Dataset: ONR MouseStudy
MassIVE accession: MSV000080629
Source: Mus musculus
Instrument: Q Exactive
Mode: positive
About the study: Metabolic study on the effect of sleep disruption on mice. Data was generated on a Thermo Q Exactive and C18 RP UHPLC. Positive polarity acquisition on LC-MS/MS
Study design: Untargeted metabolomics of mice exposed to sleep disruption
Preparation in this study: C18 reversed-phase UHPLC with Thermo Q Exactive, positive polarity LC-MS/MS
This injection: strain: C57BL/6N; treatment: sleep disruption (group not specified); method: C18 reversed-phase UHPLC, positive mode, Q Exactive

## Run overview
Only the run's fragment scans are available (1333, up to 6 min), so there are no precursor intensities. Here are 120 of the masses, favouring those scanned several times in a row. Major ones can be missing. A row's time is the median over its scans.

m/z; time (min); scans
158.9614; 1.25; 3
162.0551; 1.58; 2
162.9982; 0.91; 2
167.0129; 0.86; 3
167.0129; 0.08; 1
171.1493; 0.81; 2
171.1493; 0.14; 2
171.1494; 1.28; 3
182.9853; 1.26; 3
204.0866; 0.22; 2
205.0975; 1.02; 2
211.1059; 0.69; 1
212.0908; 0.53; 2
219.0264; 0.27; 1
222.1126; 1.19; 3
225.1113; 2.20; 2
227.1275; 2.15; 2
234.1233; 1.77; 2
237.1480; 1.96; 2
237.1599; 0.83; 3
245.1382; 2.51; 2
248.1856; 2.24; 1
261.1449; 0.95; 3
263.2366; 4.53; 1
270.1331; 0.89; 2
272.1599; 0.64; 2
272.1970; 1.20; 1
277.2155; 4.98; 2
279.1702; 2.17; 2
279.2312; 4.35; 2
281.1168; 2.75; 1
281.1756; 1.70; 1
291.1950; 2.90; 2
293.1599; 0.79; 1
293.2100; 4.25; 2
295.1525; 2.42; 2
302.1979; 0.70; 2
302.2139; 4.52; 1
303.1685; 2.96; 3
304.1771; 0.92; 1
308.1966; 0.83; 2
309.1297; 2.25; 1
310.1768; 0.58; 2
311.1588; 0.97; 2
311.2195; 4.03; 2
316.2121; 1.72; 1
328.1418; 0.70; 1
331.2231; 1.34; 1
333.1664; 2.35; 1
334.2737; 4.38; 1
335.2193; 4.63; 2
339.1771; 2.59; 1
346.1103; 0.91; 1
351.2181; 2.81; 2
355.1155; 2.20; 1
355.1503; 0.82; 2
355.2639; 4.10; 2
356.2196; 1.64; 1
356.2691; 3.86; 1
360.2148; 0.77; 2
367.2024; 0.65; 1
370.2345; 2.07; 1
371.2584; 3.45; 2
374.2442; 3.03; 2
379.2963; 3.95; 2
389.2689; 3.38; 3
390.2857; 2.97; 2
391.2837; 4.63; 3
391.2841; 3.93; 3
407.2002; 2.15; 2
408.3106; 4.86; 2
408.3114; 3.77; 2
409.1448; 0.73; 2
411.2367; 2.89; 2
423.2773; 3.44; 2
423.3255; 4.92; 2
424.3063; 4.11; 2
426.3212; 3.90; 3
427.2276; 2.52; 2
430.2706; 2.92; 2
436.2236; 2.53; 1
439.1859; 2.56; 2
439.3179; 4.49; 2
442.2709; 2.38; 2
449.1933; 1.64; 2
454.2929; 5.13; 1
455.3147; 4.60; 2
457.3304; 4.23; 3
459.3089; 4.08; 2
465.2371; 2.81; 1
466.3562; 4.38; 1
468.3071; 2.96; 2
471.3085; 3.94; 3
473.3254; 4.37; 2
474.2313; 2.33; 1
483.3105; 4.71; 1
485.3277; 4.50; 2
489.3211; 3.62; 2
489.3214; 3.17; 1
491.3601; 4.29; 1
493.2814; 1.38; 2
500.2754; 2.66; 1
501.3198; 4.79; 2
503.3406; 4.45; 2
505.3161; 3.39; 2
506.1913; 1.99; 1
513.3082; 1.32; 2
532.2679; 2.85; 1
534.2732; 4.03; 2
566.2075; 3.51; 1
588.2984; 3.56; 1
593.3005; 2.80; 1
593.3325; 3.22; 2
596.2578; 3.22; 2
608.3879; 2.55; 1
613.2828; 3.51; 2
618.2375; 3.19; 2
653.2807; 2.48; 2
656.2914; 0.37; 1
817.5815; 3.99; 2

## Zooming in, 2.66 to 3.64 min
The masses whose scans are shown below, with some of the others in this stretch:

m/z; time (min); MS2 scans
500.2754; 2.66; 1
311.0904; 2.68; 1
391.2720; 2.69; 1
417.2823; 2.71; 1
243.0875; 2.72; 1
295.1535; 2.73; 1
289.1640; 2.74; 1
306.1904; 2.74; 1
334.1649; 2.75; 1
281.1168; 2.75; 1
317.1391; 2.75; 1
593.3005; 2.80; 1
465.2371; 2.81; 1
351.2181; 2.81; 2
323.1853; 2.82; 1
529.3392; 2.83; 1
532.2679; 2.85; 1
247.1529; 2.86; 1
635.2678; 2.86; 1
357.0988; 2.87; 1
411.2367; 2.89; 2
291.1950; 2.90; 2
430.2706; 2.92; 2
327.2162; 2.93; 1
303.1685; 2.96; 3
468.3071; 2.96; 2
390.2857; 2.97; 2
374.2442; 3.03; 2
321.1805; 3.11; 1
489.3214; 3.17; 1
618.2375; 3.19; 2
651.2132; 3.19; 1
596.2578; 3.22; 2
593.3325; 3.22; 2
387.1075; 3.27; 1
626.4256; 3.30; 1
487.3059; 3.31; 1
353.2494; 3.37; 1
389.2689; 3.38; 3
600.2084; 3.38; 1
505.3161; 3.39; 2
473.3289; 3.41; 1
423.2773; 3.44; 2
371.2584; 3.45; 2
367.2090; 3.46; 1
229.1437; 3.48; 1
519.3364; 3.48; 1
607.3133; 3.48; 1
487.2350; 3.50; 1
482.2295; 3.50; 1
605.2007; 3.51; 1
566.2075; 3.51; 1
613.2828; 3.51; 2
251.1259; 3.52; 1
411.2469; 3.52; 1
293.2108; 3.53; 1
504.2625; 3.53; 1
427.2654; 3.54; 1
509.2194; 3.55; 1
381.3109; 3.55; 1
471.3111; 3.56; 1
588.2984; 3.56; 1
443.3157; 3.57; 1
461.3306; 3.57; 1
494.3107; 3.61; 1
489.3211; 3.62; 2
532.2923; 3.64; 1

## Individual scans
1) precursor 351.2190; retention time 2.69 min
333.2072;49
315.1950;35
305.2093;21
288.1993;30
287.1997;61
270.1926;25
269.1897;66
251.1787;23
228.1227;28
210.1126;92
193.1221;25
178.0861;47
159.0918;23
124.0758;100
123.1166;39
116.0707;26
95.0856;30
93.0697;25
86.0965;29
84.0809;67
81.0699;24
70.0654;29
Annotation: Neutral losses: H2O to 333.2072. Low-mass fragments fit 159.0918 C10H11N2+, 123.1166 C9H15+, 116.0707 C5H10NO2+, 95.0856 C7H11+, 93.0697 C7H9+, 86.0965 C5H12N+, 84.0809 C5H10N+, 81.0699 C6H9+, 70.0654 C4H8N+. Commonly read as 159.0918 (tryptophan immonium), 86.0965 (leucine or isoleucine immonium), 84.0809 (lysine or pipecolate immonium), though other structures fit. Formula: undetermined. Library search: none.

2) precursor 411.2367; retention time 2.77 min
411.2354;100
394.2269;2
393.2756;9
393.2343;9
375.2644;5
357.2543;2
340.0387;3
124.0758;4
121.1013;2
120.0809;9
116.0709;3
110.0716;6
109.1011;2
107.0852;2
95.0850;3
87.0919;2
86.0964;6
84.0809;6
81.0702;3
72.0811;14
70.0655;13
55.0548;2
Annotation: Low-mass fragments fit 120.0809 C8H10N+, 116.0709 C5H10NO2+, 109.1011 C8H13+, 107.0852 C8H11+, 95.0850 C7H11+, 87.0919 C4H11N2+, 86.0964 C5H12N+, 84.0809 C5H10N+, 81.0702 C6H9+, 72.0811 C4H10N+, 70.0655 C4H8N+, 55.0548 C4H7+. Commonly read as 120.0809 (phenylalanine immonium), 86.0964 (leucine or isoleucine immonium), 84.0809 (lysine or pipecolate immonium), though other structures fit. Formula: undetermined. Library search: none.

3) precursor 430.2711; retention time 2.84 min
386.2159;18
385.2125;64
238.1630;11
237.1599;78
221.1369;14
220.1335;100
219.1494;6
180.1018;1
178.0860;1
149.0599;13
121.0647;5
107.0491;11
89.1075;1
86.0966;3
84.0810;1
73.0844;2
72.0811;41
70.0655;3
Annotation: Neutral losses: C2H7N to 385.2125. Low-mass fragments fit 72.0811 C4H10N+. Ranked ion formulas (unconfirmed): C24H36N3O4+, score 0.10. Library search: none.

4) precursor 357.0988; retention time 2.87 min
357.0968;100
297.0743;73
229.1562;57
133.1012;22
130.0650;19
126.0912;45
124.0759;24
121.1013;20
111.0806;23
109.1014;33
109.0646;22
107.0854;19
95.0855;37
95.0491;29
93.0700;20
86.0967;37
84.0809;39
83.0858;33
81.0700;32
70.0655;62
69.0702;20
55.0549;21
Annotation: Low-mass fragments fit 133.1012 C10H13+, 130.0650 C9H8N+, 109.1014 C8H13+, 107.0854 C8H11+, 95.0855 C7H11+, 93.0700 C7H9+, 86.0967 C5H12N+, 84.0809 C5H10N+, 83.0858 C6H11+, 81.0700 C6H9+, 70.0655 C4H8N+, 69.0702 C5H9+, 55.0549 C4H7+. Commonly read as 130.0650 (indole methylene), 86.0967 (leucine or isoleucine immonium), 84.0809 (lysine or pipecolate immonium), though other structures fit. Formula: undetermined. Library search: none.

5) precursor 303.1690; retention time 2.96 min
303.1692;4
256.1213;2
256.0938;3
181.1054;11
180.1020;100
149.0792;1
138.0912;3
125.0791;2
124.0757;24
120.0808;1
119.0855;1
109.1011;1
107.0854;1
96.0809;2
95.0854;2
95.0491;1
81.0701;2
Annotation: Tentative composition C17H23N2O3+.
Peak assignments:
  124.0757 C7H10NO+ loss of C10H13NO2
  180.1020 C10H14NO2+ loss of C7H9NO
  303.1692 precursor

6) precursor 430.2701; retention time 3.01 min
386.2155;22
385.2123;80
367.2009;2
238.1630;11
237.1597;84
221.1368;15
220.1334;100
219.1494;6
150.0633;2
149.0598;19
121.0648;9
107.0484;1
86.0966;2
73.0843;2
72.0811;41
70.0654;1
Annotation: Neutral losses: C2H7N to 385.2123. Low-mass fragments fit 72.0811 C4H10N+. Ranked ion formulas (unconfirmed): C24H36N3O4+, score 0.27. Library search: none.

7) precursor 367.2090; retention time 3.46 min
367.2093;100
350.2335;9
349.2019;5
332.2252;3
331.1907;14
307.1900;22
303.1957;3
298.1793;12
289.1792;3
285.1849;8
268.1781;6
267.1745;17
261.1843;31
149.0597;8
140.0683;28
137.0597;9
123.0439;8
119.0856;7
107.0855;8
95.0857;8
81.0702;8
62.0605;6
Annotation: Tentative composition C18H32NaO6+.
Peak assignments:
  81.0702 C6H9+
  95.0857 C7H11+
  107.0855 C8H11+
  119.0856 C9H11+
  123.0439 C7H7O2+
  137.0597 C8H9O2+
  149.0597 C9H9O2+
  298.1793 C16H26O5+•
  367.2093 precursor

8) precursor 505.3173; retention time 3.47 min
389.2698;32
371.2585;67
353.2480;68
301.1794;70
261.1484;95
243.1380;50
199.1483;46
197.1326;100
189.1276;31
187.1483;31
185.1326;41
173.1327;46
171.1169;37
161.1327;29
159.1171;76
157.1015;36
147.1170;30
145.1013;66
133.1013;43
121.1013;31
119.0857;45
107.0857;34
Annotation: C29H45O7+; most likely C29H44O7 as [M+H]+. No structure assigned.
Ranked candidates for C29H44O7 [M+H]+:
  COC(=O)CCC(C)C1CCC2C3C(OC(C)=O)CC4CC(OC(C)=O)CCC4(C)C3CC(=O)C12C 5%
  COC(=O)CCC(C)C1CCC2C3C(OC(C)=O)CC4C(OC(C)=O)C(=O)CCC4(C)C3CCC12C 4%
  COC(=O)CCC(C)C1CCC2C3CCC4CC(OC(C)=O)CCC4(C)C3C(=O)C(OC(C)=O)C12C 4%
  something else 87%
Peak assignments:
  107.0857 C8H11+
  119.0857 C9H11+
  133.1013 C10H13+
  145.1013 C11H13+
  147.1170 C11H15+
  157.1015 C12H13+
  159.1171 C12H15+
  161.1327 C12H17+
  171.1169 C13H15+
  173.1327 C13H17+
  185.1326 C14H17+
  187.1483 C14H19+
  189.1276 C13H17O+
  197.1326 C15H17+
  199.1483 C15H19+
  243.1380 C16H19O2+
  261.1484 C16H21O3+
  301.1794 C19H25O3+
  353.2480 C24H33O2+ loss of C5H12O5
  371.2585 C24H35O3+ loss of C5H10O4
  389.2698 C24H37O4+ loss of C5H8O3

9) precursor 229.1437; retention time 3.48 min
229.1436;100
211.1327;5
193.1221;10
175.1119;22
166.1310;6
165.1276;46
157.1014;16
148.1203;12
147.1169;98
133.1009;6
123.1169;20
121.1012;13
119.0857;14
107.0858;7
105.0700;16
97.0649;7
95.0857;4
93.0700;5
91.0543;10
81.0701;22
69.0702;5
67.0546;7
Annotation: Likely the lipid FA 12:2;O2 (C12H20O4, [M+H]+).
Peak assignments:
  67.0546 C5H7+ loss of C7H14O4
  69.0702 C5H9+ loss of C7H12O4
  81.0701 C6H9+ loss of C6H12O4
  91.0543 C7H7+
  93.0700 C7H9+ loss of C5H12O4
  95.0857 C7H11+ loss of C5H10O4
  97.0649 C6H9O+ loss of C6H12O3
  105.0700 C8H9+
  107.0858 C8H11+ loss of C4H10O4
  119.0857 C9H11+
  123.1169 C9H15+ loss of C3H6O4
  133.1009 C10H13+
  147.1169 C11H15+
  157.1014 C12H13+
  165.1276 C11H17O+ loss of CH2O2 + H2O
  175.1119 C12H15O+ loss of 3 H2O
  193.1221 C12H17O2+ loss of 2 H2O
  211.1327 C12H19O3+ loss of H2O
  229.1436 precursor

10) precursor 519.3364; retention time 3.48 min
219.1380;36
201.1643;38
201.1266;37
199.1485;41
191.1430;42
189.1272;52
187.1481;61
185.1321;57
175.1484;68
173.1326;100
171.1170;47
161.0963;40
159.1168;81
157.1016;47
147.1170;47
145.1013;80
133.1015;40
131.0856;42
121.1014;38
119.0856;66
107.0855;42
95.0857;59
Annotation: Low-mass fragments fit 173.1326 C13H17+, 171.1170 C13H15+, 159.1168 C12H15+, 157.1016 C12H13+, 147.1170 C11H15+, 145.1013 C11H13+, 133.1015 C10H13+, 131.0856 C10H11+, 119.0856 C9H11+, 107.0855 C8H11+, 95.0857 C7H11+. Ranked ion formulas (unconfirmed): C36H43N2O+, score 0.10. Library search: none.

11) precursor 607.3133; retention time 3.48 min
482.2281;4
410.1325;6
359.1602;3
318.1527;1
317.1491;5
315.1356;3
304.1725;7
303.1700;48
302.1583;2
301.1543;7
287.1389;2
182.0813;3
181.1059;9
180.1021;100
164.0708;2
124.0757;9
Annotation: Tentative composition C33H43N4O7+.
Peak assignments:
  124.0757 C7H10NO+
  180.1021 C10H14NO2+
  301.1543 C17H21N2O3+
  303.1700 C17H23N2O3+
  317.1491 C17H21N2O4+
  410.1325 C21H20N3O6+ loss of C12H23NO

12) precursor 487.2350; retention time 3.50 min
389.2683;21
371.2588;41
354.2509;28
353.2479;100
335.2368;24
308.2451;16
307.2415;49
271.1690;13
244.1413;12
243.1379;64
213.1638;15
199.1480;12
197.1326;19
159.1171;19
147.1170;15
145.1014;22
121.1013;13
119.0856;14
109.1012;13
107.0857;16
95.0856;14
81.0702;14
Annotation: C24H39O8S+; most likely C24H38O8S as [M+H]+. No structure assigned.
Peak assignments:
  81.0702 C6H9+
  95.0856 C7H11+
  107.0857 C8H11+
  109.1012 C8H13+
  119.0856 C9H11+
  145.1014 C11H13+
  147.1170 C11H15+
  159.1171 C12H15+
  197.1326 C15H17+
  199.1480 C15H19+
  213.1638 C16H21+
  243.1379 C16H19O2+
  271.1690 C18H23O2+
  307.2415 C23H31+
  389.2683 C24H37O4+ loss of H2O4S

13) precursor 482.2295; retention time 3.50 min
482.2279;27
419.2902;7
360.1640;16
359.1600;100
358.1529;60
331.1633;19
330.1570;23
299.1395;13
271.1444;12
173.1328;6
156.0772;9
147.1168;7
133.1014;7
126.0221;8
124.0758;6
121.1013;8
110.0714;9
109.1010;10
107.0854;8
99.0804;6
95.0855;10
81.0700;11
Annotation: C26H32N3O6+; most likely C26H31N3O6 as [M+H]+. No structure assigned. Likely class: Tetrapyrroles and derivatives.
Peak assignments:
  81.0700 C6H9+
  95.0855 C7H11+
  99.0804 C6H11O+
  107.0854 C8H11+
  109.1010 C8H13+
  110.0714 C5H8N3+
  124.0758 C7H10NO+
  133.1014 C10H13+
  147.1168 C11H15+
  156.0772 C6H10N3O2+
  173.1328 C13H17+
  271.1444 C16H19N2O2+
  299.1395 C17H19N2O3+ loss of C9H13NO3
  330.1570 C18H22N2O4+•
  331.1633 C18H23N2O4+ loss of C8H9NO2
  358.1529 C19H22N2O5+•
  359.1600 C19H23N2O5+ loss of C7H9NO
  482.2279 precursor

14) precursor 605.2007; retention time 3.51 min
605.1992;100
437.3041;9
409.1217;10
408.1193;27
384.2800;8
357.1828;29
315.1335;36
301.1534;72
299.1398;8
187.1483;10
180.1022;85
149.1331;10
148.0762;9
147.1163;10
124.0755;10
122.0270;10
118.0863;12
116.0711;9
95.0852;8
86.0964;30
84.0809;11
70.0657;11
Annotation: Low-mass fragments fit 149.1331 C11H17+, 147.1163 C11H15+, 118.0863 C5H12NO2+, 116.0711 C5H10NO2+, 95.0852 C7H11+, 86.0964 C5H12N+, 84.0809 C5H10N+, 70.0657 C4H8N+. Commonly read as 86.0964 (leucine or isoleucine immonium), though other structures fit. Formula: undetermined. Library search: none.

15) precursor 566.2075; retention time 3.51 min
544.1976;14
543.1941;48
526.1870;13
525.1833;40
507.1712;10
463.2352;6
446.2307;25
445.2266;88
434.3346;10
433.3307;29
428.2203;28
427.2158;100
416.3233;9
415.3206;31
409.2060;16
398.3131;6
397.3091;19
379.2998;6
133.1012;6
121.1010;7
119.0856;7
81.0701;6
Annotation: Low-mass fragments fit 133.1012 C10H13+, 119.0856 C9H11+, 81.0701 C6H9+. Formula: undetermined. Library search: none.

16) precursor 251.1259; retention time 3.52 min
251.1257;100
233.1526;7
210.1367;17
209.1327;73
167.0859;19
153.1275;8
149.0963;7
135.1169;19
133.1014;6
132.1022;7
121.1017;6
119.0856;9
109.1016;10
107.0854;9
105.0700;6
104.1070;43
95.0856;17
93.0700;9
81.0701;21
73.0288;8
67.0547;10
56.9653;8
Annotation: Appears at about the same time as scan 9, and the two masses fit one molecule, C12H20O4, as [M+H]+ there and [M+Na]+ here. The ion is then C12H20NaO4+.

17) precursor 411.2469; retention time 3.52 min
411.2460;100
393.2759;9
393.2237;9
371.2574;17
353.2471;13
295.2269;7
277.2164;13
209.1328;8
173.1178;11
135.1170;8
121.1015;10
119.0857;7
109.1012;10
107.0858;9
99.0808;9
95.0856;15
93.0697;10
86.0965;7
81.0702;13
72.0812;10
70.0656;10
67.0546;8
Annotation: Low-mass fragments fit 173.1178 C9H17O3+, 135.1170 C10H15+, 119.0857 C9H11+, 109.1012 C8H13+, 107.0858 C8H11+, 99.0808 C6H11O+, 95.0856 C7H11+, 93.0697 C7H9+, 86.0965 C5H12N+, 81.0702 C6H9+, 72.0812 C4H10N+, 70.0656 C4H8N+, 67.0546 C5H7+. Commonly read as 86.0965 (leucine or isoleucine immonium), 70.0656 (proline immonium), though other structures fit. Formula: undetermined. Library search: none.

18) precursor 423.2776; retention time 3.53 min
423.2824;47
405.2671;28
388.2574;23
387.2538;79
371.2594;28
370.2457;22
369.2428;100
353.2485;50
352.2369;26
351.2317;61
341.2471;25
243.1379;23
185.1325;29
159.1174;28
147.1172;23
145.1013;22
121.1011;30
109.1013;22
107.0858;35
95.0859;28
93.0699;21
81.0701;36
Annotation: Neutral losses: H2O to 405.2671. Low-mass fragments fit 159.1174 C12H15+, 147.1172 C11H15+, 145.1013 C11H13+, 109.1013 C8H13+, 107.0858 C8H11+, 95.0859 C7H11+, 93.0699 C7H9+, 81.0701 C6H9+. Formula: undetermined. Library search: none.

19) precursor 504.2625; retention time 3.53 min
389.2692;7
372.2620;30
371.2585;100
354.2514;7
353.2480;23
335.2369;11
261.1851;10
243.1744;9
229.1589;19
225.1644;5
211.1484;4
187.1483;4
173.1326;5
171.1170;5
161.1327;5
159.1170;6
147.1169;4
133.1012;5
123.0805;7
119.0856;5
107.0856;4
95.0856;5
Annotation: Appears at about the same time as scan 12, and together they fit one molecule, C24H38O8S, as [M+H]+ there and [M+NH4]+ here. The ion is then C24H42NO8S+.

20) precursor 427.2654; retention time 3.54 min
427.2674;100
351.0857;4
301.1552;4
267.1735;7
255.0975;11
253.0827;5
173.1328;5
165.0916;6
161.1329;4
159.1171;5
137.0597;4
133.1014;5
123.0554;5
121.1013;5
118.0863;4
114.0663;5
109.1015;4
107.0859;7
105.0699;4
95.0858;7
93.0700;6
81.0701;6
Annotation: Low-mass fragments fit 173.1328 C13H17+, 161.1329 C12H17+, 159.1171 C12H15+, 133.1014 C10H13+, 118.0863 C5H12NO2+, 109.1015 C8H13+, 107.0859 C8H11+, 105.0699 C8H9+, 95.0858 C7H11+, 93.0700 C7H9+, 81.0701 C6H9+. Formula: undetermined. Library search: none.

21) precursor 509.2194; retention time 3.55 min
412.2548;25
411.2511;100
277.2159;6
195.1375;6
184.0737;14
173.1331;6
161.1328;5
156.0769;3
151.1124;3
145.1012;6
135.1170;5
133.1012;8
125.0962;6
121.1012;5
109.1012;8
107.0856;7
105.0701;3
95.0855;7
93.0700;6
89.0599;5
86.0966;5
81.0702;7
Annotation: Appears at about the same time as scan 12, and the two masses fit one molecule, C24H38O8S, as [M+H]+ there and [M+Na]+ here. The ion is then C24H38NaO8S+.
Ranked candidates for C24H38O8S [M+Na]+:
  CC(CCC(=O)O)C1CCC2C3C(O)CC4CC(OS(=O)(=O)O)CCC4(C)C3CC(=O)C12C (in silico) 10%
  CC(CCC(=O)O)C1CCC2C3C(OS(=O)(=O)O)CC4CC(=O)CCC4(C)C3CC(O)C12C 10%
  something else 80%
Peak assignments:
  81.0702 C6H9+
  89.0599 C4H9O2+
  93.0700 C7H9+
  95.0855 C7H11+
  107.0856 C8H11+
  109.1012 C8H13+
  125.0962 C8H13O+
  133.1012 C10H13+
  135.1170 C10H15+
  145.1012 C11H13+
  161.1328 C12H17+
  173.1331 C13H17+
  195.1375 C12H19O2+
  277.2159 C18H29O2+
  411.2511 C24H36NaO4+ loss of H2O4S

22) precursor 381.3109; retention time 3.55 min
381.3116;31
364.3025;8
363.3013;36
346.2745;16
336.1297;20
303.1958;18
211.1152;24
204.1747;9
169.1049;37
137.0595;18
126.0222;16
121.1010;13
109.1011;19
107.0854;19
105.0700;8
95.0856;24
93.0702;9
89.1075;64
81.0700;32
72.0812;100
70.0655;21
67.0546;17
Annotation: C22H41N2O3+; most likely C22H40N2O3 as [M+H]+. No structure assigned.
Ranked candidates for C22H40N2O3 [M+H]+:
  CCCCCC(O)C=CC1CCC(=O)C1CCCCC(=O)NCCCCN (in silico) 11%
  something else 89%
Peak assignments:
  67.0546 C5H7+
  70.0655 C4H8N+
  72.0812 C4H10N+
  81.0700 C6H9+
  89.1075 C4H13N2+
  93.0702 C7H9+
  95.0856 C7H11+
  105.0700 C8H9+
  107.0854 C8H11+
  109.1011 C8H13+
  137.0595 C8H9O2+
  204.1747 C14H22N+ loss of C8H19NO3
  346.2745 C22H36NO2+ loss of H2O + NH3
  363.3013 C22H39N2O2+ loss of H2O
  381.3116 precursor

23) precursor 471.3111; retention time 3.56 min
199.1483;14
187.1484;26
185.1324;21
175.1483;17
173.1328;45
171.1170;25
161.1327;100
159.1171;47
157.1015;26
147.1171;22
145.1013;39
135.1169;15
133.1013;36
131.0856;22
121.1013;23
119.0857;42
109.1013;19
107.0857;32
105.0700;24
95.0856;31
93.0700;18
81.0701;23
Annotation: C29H43O5+; most likely C29H42O5 as [M+H]+. No structure assigned.
Peak assignments:
  81.0701 C6H9+
  93.0700 C7H9+
  95.0856 C7H11+
  105.0700 C8H9+
  107.0857 C8H11+
  109.1013 C8H13+
  119.0857 C9H11+
  131.0856 C10H11+
  133.1013 C10H13+
  135.1169 C10H15+
  145.1013 C11H13+
  147.1171 C11H15+
  157.1015 C12H13+
  159.1171 C12H15+
  161.1327 C12H17+
  171.1170 C13H15+
  173.1328 C13H17+
  175.1483 C13H19+
  185.1324 C14H17+
  187.1484 C14H19+
  199.1483 C15H19+

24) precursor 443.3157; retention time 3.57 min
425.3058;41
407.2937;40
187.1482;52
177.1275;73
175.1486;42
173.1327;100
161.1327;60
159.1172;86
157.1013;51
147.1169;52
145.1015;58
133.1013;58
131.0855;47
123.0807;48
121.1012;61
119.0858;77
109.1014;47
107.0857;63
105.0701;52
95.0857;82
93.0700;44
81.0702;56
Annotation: Neutral losses: H2O to 425.3058, 2 H2O to 407.2937. Low-mass fragments fit 173.1327 C13H17+, 161.1327 C12H17+, 159.1172 C12H15+, 157.1013 C12H13+, 147.1169 C11H15+, 145.1015 C11H13+, 133.1013 C10H13+, 131.0855 C10H11+, 119.0858 C9H11+, 109.1014 C8H13+, 107.0857 C8H11+, 105.0701 C8H9+, 95.0857 C7H11+, 93.0700 C7H9+, 81.0702 C6H9+. Formula: undetermined. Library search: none.

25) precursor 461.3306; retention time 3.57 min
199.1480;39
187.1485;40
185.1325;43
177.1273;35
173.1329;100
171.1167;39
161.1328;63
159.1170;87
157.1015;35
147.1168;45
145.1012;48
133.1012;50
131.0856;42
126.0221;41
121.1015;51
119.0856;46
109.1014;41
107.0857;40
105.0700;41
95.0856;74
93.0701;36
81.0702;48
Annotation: Low-mass fragments fit 173.1329 C13H17+, 171.1167 C13H15+, 161.1328 C12H17+, 159.1170 C12H15+, 157.1015 C12H13+, 147.1168 C11H15+, 145.1012 C11H13+, 133.1012 C10H13+, 131.0856 C10H11+, 119.0856 C9H11+, 109.1014 C8H13+, 107.0857 C8H11+, 105.0700 C8H9+, 95.0856 C7H11+, 93.0701 C7H9+, 81.0702 C6H9+. Formula: undetermined. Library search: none.

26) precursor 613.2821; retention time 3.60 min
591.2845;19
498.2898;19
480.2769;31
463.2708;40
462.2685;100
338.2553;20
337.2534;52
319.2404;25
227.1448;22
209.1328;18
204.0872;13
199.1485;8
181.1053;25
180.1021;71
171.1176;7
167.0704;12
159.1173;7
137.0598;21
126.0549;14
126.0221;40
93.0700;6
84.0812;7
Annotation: [M+NH4]+ of C26H45NO10S2; a weak lead is 3-Sulfocholyltaurine, CC(CCC(=O)NCCS(=O)(=O)O)C1CCC2C3C(O)CC4CC(OS(=O)(=O)O)CCC4(C)C3CC(O)C12C or something close to it.
Ranked candidates for C26H45NO10S2 [M+NH4]+:
  3-Sulfocholyltaurine, CC(CCC(=O)NCCS(=O)(=O)O)C1CCC2C3C(O)CC4CC(OS(=O)(=O)O)CCC4(C)C3CC(O)C12C 13%
  CC(CCC(=O)NCCS(=O)(=O)O)C1CCC2C3C(OS(=O)(=O)O)CC4CC(O)CCC4(C)C3CC(O)C12C 6%
  CC(CCC(=O)NCCS(=O)(=O)O)C1CCC2C3C(OS(=O)(=O)O)C(O)C4CC(O)CCC4(C)C3CCC12C 4%
  something else 77%
Peak assignments:
  84.0812 C5H10N+
  93.0700 C7H9+
  126.0221 C2H8NO3S+
  126.0549 C6H8NO2+
  137.0598 C8H9O2+
  159.1173 C12H15+
  167.0704 C9H11O3+
  171.1176 C13H15+
  180.1021 C10H14NO2+
  199.1485 C15H19+
  498.2898 C23H48NO6S2+ loss of C3HNO4

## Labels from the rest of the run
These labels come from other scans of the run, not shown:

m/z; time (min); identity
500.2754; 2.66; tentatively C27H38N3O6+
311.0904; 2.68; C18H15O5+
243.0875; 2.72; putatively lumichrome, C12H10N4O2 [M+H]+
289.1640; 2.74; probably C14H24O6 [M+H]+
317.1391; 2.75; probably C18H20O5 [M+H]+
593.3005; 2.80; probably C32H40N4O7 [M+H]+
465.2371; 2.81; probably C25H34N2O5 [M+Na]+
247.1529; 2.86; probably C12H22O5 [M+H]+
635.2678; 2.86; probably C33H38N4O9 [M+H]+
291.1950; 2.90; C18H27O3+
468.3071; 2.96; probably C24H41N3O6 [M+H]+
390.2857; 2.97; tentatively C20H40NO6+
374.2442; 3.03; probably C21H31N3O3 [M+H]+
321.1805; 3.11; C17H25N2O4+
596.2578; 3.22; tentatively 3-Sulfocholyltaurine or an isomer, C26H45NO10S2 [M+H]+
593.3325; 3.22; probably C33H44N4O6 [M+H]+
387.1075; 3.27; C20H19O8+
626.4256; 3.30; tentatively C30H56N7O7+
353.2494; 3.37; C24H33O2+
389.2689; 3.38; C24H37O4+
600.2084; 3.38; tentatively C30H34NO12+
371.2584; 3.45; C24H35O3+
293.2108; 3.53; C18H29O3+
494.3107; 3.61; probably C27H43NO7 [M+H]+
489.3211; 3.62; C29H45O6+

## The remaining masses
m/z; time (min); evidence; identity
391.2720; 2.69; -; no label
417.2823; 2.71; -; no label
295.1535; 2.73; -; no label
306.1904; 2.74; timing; probably [M+NH4]+ of the molecule that gives 289.1640 (C14H24O6)
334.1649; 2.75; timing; probably [M+NH4]+ of the molecule that gives 317.1391 (C18H20O5)
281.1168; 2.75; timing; probably [M+H-2H2O]+ of the molecule that gives 317.1391 (C18H20O5)
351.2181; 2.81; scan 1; no label
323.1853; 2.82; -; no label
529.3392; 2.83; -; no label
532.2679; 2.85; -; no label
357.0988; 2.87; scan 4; no label
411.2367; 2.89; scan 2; no label
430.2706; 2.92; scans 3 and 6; no label
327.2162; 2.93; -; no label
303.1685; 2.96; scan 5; tentatively C17H23N2O3+
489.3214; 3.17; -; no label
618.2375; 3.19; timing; probably [M+Na]+ of the molecule that gives 596.2578 (tentatively 3-Sulfocholyltaurine or an isomer)
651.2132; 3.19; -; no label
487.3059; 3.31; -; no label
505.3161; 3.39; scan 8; probably C29H44O7 [M+H]+
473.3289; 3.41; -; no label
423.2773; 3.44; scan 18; no label
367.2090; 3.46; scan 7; tentatively C18H32NaO6+
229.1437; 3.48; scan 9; likely FA 12:2;O2, C12H20O4 [M+H]+
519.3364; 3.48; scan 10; no label
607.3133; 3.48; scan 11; tentatively C33H43N4O7+
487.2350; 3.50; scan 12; probably C24H38O8S [M+H]+
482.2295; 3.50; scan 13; probably C26H31N3O6 [M+H]+
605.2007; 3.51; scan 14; no label
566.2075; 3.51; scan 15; no label
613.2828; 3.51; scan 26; tentatively 3-Sulfocholyltaurine or an isomer, C26H45NO10S2 [M+NH4]+
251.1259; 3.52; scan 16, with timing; probably [M+Na]+ of the molecule that gives 229.1437 (likely FA 12:2;O2)
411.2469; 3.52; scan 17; no label
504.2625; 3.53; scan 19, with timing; probably [M+NH4]+ of the molecule that gives 487.2350 (C24H38O8S)
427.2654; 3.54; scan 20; no label
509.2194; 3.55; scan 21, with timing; probably [M+Na]+ of the molecule that gives 487.2350 (C24H38O8S)
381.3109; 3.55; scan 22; probably C22H40N2O3 [M+H]+
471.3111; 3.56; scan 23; probably C29H42O5 [M+H]+
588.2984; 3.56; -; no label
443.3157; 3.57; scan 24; no label
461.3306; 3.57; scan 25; no label
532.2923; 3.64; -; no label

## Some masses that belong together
- At 2.74 min, 2 masses probably come from one molecule, C14H24O6: 289.1640 [M+H]+ and 306.1904 [M+NH4]+.
- At 2.75 min, 3 masses probably come from one molecule, C18H20O5: 317.1391 [M+H]+, 334.1649 [M+NH4]+ and 281.1168 [M+H-2H2O]+.
- At 3.22 min, 2 masses probably come from one molecule, tentatively 3-Sulfocholyltaurine or an isomer (C26H45NO10S2): 596.2578 [M+H]+ and 618.2375 [M+Na]+.
- At 3.48 min, 2 masses probably come from one molecule, likely FA 12:2;O2 (C12H20O4): 229.1437 [M+H]+ and 251.1259 [M+Na]+.
- At 3.50 min, 3 masses probably come from one molecule, C24H38O8S: 487.2350 [M+H]+, 509.2194 [M+Na]+ and 504.2625 [M+NH4]+.